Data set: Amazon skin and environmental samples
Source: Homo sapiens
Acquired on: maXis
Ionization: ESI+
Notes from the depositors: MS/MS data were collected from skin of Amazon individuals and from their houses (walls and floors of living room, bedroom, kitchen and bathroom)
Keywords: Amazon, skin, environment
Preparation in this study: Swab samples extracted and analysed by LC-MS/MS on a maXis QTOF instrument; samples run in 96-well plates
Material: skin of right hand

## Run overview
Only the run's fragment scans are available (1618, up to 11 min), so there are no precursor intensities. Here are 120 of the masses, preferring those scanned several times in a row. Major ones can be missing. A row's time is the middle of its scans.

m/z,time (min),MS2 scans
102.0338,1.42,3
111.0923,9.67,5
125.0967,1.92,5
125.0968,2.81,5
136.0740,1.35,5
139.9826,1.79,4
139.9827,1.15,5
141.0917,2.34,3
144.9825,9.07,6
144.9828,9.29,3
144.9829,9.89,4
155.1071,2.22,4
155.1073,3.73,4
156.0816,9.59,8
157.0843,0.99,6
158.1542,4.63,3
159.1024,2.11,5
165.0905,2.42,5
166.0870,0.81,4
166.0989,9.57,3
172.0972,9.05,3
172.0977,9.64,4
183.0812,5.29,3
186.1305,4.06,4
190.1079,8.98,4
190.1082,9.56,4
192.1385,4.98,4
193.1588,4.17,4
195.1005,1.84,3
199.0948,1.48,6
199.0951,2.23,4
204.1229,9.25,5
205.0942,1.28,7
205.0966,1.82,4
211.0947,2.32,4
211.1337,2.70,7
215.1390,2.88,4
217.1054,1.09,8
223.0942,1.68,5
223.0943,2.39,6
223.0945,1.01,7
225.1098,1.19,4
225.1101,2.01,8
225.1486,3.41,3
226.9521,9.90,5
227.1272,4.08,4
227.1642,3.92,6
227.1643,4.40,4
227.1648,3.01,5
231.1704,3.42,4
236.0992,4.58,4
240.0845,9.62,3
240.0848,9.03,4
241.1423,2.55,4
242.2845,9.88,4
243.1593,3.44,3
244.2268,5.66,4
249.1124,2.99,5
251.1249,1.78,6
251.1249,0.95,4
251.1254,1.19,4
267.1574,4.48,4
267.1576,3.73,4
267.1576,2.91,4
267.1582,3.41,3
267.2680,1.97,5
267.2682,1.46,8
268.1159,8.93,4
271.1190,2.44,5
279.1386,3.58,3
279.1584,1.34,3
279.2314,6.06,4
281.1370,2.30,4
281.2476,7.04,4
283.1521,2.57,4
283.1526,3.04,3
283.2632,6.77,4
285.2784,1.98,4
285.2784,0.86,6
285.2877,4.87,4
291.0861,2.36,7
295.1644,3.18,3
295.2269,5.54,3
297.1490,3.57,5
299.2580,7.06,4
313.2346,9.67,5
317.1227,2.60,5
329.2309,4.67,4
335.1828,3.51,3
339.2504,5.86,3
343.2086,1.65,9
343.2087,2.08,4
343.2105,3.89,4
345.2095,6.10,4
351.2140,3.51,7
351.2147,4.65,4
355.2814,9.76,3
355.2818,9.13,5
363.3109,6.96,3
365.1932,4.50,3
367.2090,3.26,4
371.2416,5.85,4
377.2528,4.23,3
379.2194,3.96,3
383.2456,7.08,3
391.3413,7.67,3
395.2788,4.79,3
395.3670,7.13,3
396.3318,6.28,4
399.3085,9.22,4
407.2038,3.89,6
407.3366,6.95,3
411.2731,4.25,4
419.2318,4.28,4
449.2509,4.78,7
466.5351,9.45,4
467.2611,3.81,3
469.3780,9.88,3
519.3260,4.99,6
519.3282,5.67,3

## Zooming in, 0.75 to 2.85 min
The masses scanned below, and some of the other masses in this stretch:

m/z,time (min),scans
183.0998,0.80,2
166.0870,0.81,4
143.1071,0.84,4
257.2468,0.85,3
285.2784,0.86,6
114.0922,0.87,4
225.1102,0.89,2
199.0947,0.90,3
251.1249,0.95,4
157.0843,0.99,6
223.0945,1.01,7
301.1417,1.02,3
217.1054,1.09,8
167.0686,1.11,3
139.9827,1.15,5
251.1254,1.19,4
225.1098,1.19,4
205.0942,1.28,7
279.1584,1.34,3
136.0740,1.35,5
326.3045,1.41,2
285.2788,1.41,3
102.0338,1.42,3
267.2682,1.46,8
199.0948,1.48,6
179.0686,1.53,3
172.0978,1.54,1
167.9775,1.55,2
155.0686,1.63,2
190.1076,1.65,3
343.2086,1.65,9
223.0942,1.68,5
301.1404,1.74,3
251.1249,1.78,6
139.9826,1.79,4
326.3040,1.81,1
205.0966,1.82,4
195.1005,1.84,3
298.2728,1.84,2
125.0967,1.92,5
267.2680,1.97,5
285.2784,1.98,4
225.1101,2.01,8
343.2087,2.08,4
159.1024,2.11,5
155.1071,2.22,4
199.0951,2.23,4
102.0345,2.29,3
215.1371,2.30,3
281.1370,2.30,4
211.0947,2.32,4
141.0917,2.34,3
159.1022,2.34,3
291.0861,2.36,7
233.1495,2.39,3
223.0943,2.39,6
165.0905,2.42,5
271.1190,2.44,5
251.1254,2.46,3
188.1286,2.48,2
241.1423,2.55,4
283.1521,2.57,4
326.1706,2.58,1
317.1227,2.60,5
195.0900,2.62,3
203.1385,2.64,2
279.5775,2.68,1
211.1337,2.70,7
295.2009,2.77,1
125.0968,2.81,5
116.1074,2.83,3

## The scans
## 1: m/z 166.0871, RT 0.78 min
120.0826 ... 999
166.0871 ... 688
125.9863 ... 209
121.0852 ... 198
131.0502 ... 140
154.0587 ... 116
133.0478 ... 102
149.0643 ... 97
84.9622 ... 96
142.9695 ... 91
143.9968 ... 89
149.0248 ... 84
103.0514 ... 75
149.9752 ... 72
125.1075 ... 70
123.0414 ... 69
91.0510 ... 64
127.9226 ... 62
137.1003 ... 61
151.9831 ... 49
Ion formula C9H12NO2+; adduct and structure open.

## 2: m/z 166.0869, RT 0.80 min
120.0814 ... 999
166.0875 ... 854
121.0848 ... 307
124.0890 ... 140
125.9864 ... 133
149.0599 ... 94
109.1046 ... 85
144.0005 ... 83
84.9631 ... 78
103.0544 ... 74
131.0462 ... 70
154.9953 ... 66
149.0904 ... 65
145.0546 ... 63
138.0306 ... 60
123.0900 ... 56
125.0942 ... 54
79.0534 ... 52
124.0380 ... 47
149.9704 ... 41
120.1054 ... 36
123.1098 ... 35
Likely formula C9H11NO2 ([M+H]+, ion C9H12NO2+).
Peaks:
- m/z 79.0534 C6H7+
- m/z 103.0544 C8H7+
- m/z 120.0814 C8H10N+
- m/z 149.0599 C9H9O2+
- m/z 166.0875 C9H12NO2+ precursor

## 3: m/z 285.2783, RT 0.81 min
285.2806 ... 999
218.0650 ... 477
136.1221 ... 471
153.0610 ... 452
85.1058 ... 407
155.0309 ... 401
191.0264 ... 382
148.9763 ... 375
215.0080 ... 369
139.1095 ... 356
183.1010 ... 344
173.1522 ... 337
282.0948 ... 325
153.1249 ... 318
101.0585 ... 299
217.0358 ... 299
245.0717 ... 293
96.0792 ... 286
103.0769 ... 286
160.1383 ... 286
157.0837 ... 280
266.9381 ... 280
Best ion formula, uncertain: C18H37O2+. A better scan would help confirm this. Some main peaks are unassigned, so the spectrum may be mixed.

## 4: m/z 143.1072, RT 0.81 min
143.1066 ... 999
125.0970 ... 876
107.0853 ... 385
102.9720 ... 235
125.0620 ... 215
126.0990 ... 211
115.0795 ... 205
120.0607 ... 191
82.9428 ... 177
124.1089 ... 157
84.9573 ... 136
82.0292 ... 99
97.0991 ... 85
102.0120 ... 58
Likely formula C8H14O2 ([M+H]+, ion C8H15O2+).

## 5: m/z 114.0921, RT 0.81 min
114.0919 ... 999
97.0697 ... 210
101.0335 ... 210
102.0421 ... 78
Ion formula C6H12NO+; adduct and structure open. A better scan would help confirm this.

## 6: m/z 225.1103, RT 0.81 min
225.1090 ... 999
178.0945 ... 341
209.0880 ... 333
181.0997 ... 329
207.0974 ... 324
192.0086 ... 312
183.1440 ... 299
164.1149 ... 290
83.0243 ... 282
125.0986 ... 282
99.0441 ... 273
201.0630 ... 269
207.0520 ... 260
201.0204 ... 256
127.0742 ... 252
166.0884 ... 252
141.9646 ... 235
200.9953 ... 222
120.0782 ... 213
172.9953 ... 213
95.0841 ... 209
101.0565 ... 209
Best ion formula, uncertain: C10H18NaO4+. The call may need more than this one scan. Some main peaks are unassigned, so the spectrum may be mixed.

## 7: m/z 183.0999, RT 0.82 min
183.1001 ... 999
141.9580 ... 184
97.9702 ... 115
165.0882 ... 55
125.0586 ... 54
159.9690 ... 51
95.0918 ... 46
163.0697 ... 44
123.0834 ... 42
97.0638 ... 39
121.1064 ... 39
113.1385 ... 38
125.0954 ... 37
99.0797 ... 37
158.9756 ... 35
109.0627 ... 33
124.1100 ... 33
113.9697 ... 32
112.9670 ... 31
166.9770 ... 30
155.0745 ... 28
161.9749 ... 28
Best ion formula, uncertain: C6H11N6O+. A better scan would help confirm this.

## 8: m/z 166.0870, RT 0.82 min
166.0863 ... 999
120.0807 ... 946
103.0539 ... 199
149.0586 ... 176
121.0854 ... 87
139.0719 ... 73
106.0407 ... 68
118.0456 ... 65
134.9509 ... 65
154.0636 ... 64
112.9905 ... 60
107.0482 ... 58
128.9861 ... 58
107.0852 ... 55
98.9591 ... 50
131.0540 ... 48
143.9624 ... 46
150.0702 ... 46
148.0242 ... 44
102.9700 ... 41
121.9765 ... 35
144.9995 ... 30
Likely formula C9H11NO2 ([M+H]+, ion C9H12NO2+).
Peaks:
- m/z 103.0539 C8H7+
- m/z 107.0482 C7H7O+
- m/z 107.0852 C8H11+
- m/z 120.0807 C8H10N+
- m/z 166.0863 C9H12NO2+ precursor

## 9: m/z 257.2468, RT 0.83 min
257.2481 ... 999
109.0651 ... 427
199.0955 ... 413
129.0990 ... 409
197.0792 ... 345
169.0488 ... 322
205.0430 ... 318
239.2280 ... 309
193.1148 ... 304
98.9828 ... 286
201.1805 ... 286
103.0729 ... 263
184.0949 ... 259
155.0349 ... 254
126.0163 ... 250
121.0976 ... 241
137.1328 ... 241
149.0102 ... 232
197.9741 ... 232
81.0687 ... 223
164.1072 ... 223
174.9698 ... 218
Best ion formula, uncertain: C16H33O2+. A better scan would help confirm this. Some main peaks are unassigned, so the spectrum may be mixed.

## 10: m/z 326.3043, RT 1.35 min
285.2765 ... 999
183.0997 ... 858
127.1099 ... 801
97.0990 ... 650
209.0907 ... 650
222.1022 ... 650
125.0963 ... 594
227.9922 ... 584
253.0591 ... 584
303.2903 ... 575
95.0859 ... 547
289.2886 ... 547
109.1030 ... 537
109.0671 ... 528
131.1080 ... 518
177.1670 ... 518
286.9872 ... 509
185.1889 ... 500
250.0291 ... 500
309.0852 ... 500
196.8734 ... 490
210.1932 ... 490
Best ion formula, uncertain: C20H40NO2+. Some main peaks are unassigned, so the spectrum may be mixed.

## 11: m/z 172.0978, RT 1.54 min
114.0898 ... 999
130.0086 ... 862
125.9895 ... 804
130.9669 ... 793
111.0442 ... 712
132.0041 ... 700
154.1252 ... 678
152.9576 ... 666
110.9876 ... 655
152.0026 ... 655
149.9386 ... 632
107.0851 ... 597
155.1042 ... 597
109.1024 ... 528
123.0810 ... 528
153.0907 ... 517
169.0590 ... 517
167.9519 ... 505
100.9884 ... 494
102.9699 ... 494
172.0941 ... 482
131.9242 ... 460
Best ion formula, uncertain: C8H14NO3+. A better scan would help confirm this. Some main peaks are unassigned, so the spectrum may be mixed.

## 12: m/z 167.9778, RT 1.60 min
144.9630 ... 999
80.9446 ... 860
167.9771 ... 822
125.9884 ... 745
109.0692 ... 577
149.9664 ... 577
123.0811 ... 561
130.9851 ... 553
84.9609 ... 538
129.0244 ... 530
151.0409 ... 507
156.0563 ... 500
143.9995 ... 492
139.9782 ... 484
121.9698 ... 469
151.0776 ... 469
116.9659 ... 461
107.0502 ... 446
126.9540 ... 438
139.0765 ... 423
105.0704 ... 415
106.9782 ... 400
Mass differences fit H2O to 149.9664.

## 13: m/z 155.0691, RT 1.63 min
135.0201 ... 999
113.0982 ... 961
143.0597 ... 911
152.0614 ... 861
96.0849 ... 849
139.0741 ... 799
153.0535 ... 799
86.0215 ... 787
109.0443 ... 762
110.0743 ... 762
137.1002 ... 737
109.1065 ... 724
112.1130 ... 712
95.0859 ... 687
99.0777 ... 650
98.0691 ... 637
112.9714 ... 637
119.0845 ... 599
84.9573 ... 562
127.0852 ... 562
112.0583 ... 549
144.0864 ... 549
Low-mass fragments fit 95.0859 C7H11+.

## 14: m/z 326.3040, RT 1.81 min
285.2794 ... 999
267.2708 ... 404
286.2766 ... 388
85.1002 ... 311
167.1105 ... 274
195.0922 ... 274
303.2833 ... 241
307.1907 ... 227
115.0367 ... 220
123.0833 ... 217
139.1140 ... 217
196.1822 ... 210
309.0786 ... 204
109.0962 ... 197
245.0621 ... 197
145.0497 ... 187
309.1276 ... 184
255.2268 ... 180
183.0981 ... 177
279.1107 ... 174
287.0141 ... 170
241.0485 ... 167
Best ion formula, uncertain: C20H40NO2+. Some main peaks are unassigned, so the spectrum may be mixed.

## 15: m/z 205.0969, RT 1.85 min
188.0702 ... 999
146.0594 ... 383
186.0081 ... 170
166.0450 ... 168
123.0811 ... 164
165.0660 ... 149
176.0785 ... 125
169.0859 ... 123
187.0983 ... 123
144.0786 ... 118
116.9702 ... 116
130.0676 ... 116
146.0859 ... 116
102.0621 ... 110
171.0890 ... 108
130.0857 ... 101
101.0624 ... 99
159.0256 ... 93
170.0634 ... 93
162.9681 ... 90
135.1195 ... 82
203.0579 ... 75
Likely formula C11H12N2O2 ([M+H]+, ion C11H13N2O2+).
Chance of each structure for C11H12N2O2 [M+H]+:
- 2-(1H-indol-3-ylmethylamino)acetic acid, O=C(O)CNCc1c[nH]c2ccccc12 14%
- Tryptophan, NC(Cc1c[nH]c2ccccc12)C(=O)O 6%
- other 80%
Peaks:
- m/z 123.0811 C8H11O+
- m/z 146.0594 C9H8NO+
- m/z 165.0660 C8H9N2O2+
- m/z 188.0702 C11H10NO2+

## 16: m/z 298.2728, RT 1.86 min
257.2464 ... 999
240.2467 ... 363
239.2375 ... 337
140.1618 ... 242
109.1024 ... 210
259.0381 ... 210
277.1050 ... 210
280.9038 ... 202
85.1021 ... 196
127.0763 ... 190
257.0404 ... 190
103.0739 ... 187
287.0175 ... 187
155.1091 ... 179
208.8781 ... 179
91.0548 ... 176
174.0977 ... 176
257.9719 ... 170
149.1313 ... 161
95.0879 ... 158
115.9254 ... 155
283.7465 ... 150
Ion formula C18H36NO2+; adduct and structure open. A better scan would help confirm this. Some main peaks are unassigned, so the spectrum may be mixed.

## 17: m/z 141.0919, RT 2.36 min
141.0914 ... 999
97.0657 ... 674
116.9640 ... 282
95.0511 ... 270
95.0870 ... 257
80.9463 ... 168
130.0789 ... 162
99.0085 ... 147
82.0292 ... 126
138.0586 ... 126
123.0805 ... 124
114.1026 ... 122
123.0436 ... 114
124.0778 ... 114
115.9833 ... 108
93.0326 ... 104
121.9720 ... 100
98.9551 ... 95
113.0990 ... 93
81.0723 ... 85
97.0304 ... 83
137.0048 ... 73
Best ion formula, uncertain: C8H13O2+.

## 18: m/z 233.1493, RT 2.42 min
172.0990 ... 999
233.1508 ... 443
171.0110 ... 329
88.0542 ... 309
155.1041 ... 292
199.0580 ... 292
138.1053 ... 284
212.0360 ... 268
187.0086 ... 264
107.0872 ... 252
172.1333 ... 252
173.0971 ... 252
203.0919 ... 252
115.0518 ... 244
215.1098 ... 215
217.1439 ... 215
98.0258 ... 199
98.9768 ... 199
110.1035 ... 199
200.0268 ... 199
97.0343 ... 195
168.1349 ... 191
Best ion formula, uncertain: C10H21N2O4+. A better scan would help confirm this. Some main peaks are unassigned, so the spectrum may be mixed.

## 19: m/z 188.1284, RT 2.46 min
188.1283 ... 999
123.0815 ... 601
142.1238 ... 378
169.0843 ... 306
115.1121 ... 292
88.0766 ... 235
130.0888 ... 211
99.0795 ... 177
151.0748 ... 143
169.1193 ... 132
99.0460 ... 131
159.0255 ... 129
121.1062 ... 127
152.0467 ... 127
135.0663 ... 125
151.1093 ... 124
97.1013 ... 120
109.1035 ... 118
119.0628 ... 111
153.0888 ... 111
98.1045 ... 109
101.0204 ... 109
Likely formula C9H17NO3 ([M+H]+, ion C9H18NO3+).

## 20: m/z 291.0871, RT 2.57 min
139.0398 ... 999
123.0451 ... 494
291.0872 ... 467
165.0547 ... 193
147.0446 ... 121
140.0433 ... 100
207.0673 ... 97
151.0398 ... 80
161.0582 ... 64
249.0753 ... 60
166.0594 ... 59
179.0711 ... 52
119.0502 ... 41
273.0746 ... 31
C15H14O6, [M+H]+: epicatechin or an isomer (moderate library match). c12cc(O)cc(O)c1CC(O)C(c1ccc(O)c(O)c1)O2 Ambiguous: 3`,4,4`,5,7-Pentahydroxyflavan (Oc1cc(O)c2c(c1)OC(c1ccc(O)c(O)c1)CC2O) fits too. Compound class: Phenylpropanoids and polyketides > Flavonoids.
Peaks:
- m/z 123.0451 C7H7O2+
- m/z 139.0398 C7H7O3+
- m/z 147.0446 C9H7O2+
- m/z 151.0398 C8H7O3+
- m/z 165.0547 C9H9O3+
- m/z 179.0711 C10H11O3+
- m/z 249.0753 C13H13O5+
- m/z 291.0872 C15H15O6+ precursor

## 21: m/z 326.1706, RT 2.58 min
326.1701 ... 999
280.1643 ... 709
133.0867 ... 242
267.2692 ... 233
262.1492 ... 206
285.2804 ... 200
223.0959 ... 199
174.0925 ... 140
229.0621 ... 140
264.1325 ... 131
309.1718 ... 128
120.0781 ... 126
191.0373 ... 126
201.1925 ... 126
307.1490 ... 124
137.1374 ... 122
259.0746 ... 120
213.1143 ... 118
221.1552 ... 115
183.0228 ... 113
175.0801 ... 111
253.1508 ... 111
Mass differences fit CH2O2 to 280.1643. Low-mass fragments fit 133.0867 C6H13O3+. Possible markers: 133.0867 (polyethylene glycol unit).

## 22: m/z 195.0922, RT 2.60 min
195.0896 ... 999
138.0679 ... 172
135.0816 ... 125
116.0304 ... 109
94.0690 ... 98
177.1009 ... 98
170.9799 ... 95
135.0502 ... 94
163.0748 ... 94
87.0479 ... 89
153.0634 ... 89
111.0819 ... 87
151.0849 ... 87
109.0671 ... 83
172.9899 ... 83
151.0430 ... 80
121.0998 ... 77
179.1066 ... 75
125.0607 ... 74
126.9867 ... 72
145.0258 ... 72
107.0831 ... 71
No annotation.

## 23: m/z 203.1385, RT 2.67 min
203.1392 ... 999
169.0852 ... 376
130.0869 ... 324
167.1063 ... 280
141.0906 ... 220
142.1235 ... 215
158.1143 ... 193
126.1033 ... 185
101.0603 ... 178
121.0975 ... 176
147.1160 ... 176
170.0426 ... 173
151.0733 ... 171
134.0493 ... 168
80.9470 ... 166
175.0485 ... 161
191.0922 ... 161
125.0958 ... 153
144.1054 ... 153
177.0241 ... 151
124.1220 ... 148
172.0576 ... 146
Best ion formula, uncertain: C9H19N2O3+. A better scan would help confirm this. Some main peaks are unassigned, so the spectrum may be mixed.

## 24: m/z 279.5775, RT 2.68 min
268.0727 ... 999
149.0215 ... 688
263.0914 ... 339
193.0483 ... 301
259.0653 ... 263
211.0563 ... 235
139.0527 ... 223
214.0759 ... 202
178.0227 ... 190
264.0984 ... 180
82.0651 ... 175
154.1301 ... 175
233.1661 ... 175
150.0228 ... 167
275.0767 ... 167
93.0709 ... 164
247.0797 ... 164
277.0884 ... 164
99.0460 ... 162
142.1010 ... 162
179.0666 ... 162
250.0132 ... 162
No annotation.

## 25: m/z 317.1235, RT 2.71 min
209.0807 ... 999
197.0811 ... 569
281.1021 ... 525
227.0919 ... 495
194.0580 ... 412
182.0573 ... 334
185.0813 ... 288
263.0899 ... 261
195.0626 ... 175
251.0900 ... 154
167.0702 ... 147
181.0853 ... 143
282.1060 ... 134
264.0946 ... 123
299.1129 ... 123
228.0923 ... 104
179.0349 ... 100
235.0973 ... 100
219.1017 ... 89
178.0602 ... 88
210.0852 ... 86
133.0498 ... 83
Ion formula C14H21O8+; adduct and structure open.
Peaks:
- m/z 133.0498 C5H9O4+
- m/z 167.0702 C9H11O3+
- m/z 181.0853 C10H13O3+
- m/z 182.0573 C9H10O4+•
- m/z 185.0813 C9H13O4+
- m/z 194.0580 C10H10O4+•
- m/z 197.0811 C10H13O4+
- m/z 209.0807 C11H13O4+
- m/z 219.1017 C13H15O3+
- m/z 227.0919 C11H15O5+
- m/z 235.0973 C13H15O4+
- m/z 251.0900 C13H15O5+
- m/z 263.0899 C14H15O5+
- m/z 281.1021 C14H17O6+
- m/z 299.1129 C14H19O7+

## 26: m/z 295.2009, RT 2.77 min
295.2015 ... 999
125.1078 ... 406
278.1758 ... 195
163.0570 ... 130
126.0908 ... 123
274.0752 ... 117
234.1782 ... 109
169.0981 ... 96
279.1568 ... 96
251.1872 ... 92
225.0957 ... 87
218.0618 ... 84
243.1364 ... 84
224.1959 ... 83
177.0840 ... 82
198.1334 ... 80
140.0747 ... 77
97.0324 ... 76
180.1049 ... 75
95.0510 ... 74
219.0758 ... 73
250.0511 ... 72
Low-mass fragments fit 125.1078 C7H13N2+.

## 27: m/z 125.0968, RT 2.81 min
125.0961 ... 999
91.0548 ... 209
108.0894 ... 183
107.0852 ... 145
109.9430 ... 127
Ion formula C8H13O+; adduct and structure open.
Chance of each structure for C8H12O [M+H]+:
- 2,3-dimethylidenecyclohexan-1-ol, C=C1CCCC(O)C1=C 4%
- 6-methylhepta-4,6-dien-3-one, C=C(C)C=CC(=O)CC 4%
- bicyclo[3.2.1]octan-2-one, O=C1CCC2CCC1C2 4%
- other 88%
Peaks:
- m/z 91.0548 C7H7+
- m/z 107.0852 C8H11+
- m/z 125.0961 C8H13O+ precursor

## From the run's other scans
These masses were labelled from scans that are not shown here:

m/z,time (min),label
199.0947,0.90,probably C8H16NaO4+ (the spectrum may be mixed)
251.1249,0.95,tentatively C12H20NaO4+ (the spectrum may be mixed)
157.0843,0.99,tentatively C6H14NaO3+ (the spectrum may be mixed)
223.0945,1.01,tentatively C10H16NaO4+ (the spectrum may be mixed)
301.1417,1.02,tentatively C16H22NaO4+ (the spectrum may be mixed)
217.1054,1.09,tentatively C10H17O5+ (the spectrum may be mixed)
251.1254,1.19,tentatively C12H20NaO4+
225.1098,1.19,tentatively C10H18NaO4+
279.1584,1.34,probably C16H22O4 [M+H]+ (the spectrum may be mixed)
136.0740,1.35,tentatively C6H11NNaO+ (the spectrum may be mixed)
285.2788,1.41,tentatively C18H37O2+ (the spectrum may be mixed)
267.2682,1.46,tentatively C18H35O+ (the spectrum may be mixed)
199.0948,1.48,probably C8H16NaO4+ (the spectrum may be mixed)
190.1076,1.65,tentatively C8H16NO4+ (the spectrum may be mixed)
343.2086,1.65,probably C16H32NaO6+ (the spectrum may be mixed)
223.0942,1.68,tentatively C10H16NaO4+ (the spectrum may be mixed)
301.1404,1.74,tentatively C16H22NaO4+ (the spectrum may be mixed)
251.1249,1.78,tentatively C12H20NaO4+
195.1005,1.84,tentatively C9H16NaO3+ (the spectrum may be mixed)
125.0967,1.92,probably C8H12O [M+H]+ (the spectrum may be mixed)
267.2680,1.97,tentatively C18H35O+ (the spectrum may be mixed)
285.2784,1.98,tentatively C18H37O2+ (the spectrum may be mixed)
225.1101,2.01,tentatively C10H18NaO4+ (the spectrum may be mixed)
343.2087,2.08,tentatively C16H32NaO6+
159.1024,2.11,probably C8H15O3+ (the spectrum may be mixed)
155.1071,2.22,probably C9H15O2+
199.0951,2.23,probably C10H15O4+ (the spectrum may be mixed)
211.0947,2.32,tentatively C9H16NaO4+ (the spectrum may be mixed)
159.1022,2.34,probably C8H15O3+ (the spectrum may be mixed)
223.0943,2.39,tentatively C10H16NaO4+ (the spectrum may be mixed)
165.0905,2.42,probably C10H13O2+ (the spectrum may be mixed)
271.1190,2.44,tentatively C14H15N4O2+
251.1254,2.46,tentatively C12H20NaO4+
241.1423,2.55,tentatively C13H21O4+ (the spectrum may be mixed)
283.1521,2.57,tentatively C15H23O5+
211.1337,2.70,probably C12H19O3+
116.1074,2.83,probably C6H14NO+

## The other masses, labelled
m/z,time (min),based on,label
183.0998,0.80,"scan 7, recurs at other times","tentatively C6H11N6O+ (perhaps background, or a peak's tail)"
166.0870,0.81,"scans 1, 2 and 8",probably C9H11NO2 [M+H]+
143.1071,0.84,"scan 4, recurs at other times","probably C8H14O2 [M+H]+ (perhaps background, or a peak's tail)"
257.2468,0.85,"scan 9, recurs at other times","tentatively C16H33O2+ (the spectrum may be mixed) (perhaps background, or a peak's tail)"
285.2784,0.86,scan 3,tentatively C18H37O2+ (the spectrum may be mixed)
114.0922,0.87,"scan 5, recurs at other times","probably C6H12NO+ (perhaps background, or a peak's tail)"
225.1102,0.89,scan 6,tentatively C10H18NaO4+ (the spectrum may be mixed)
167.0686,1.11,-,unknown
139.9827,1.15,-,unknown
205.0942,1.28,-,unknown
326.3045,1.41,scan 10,tentatively C20H40NO2+ (the spectrum may be mixed)
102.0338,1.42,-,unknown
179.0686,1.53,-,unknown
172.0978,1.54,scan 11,tentatively C8H14NO3+ (the spectrum may be mixed)
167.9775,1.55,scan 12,unknown
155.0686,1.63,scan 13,unknown
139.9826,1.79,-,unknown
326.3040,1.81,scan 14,tentatively C20H40NO2+ (the spectrum may be mixed)
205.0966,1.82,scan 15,probably C11H12N2O2 [M+H]+
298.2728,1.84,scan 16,probably C18H36NO2+ (the spectrum may be mixed)
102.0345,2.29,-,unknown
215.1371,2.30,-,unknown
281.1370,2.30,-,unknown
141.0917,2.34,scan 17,tentatively C8H13O2+
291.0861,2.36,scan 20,"tentatively epicatechin or an isomer, C15H14O6 [M+H]+"
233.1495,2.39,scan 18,tentatively C10H21N2O4+ (the spectrum may be mixed)
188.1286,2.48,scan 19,probably C9H17NO3 [M+H]+
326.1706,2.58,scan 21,unknown
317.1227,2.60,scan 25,C14H21O8+
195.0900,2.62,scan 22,unknown
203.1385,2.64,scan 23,tentatively C9H19N2O3+ (the spectrum may be mixed)
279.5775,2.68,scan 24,unknown
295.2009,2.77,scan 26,unknown
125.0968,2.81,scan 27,C8H13O+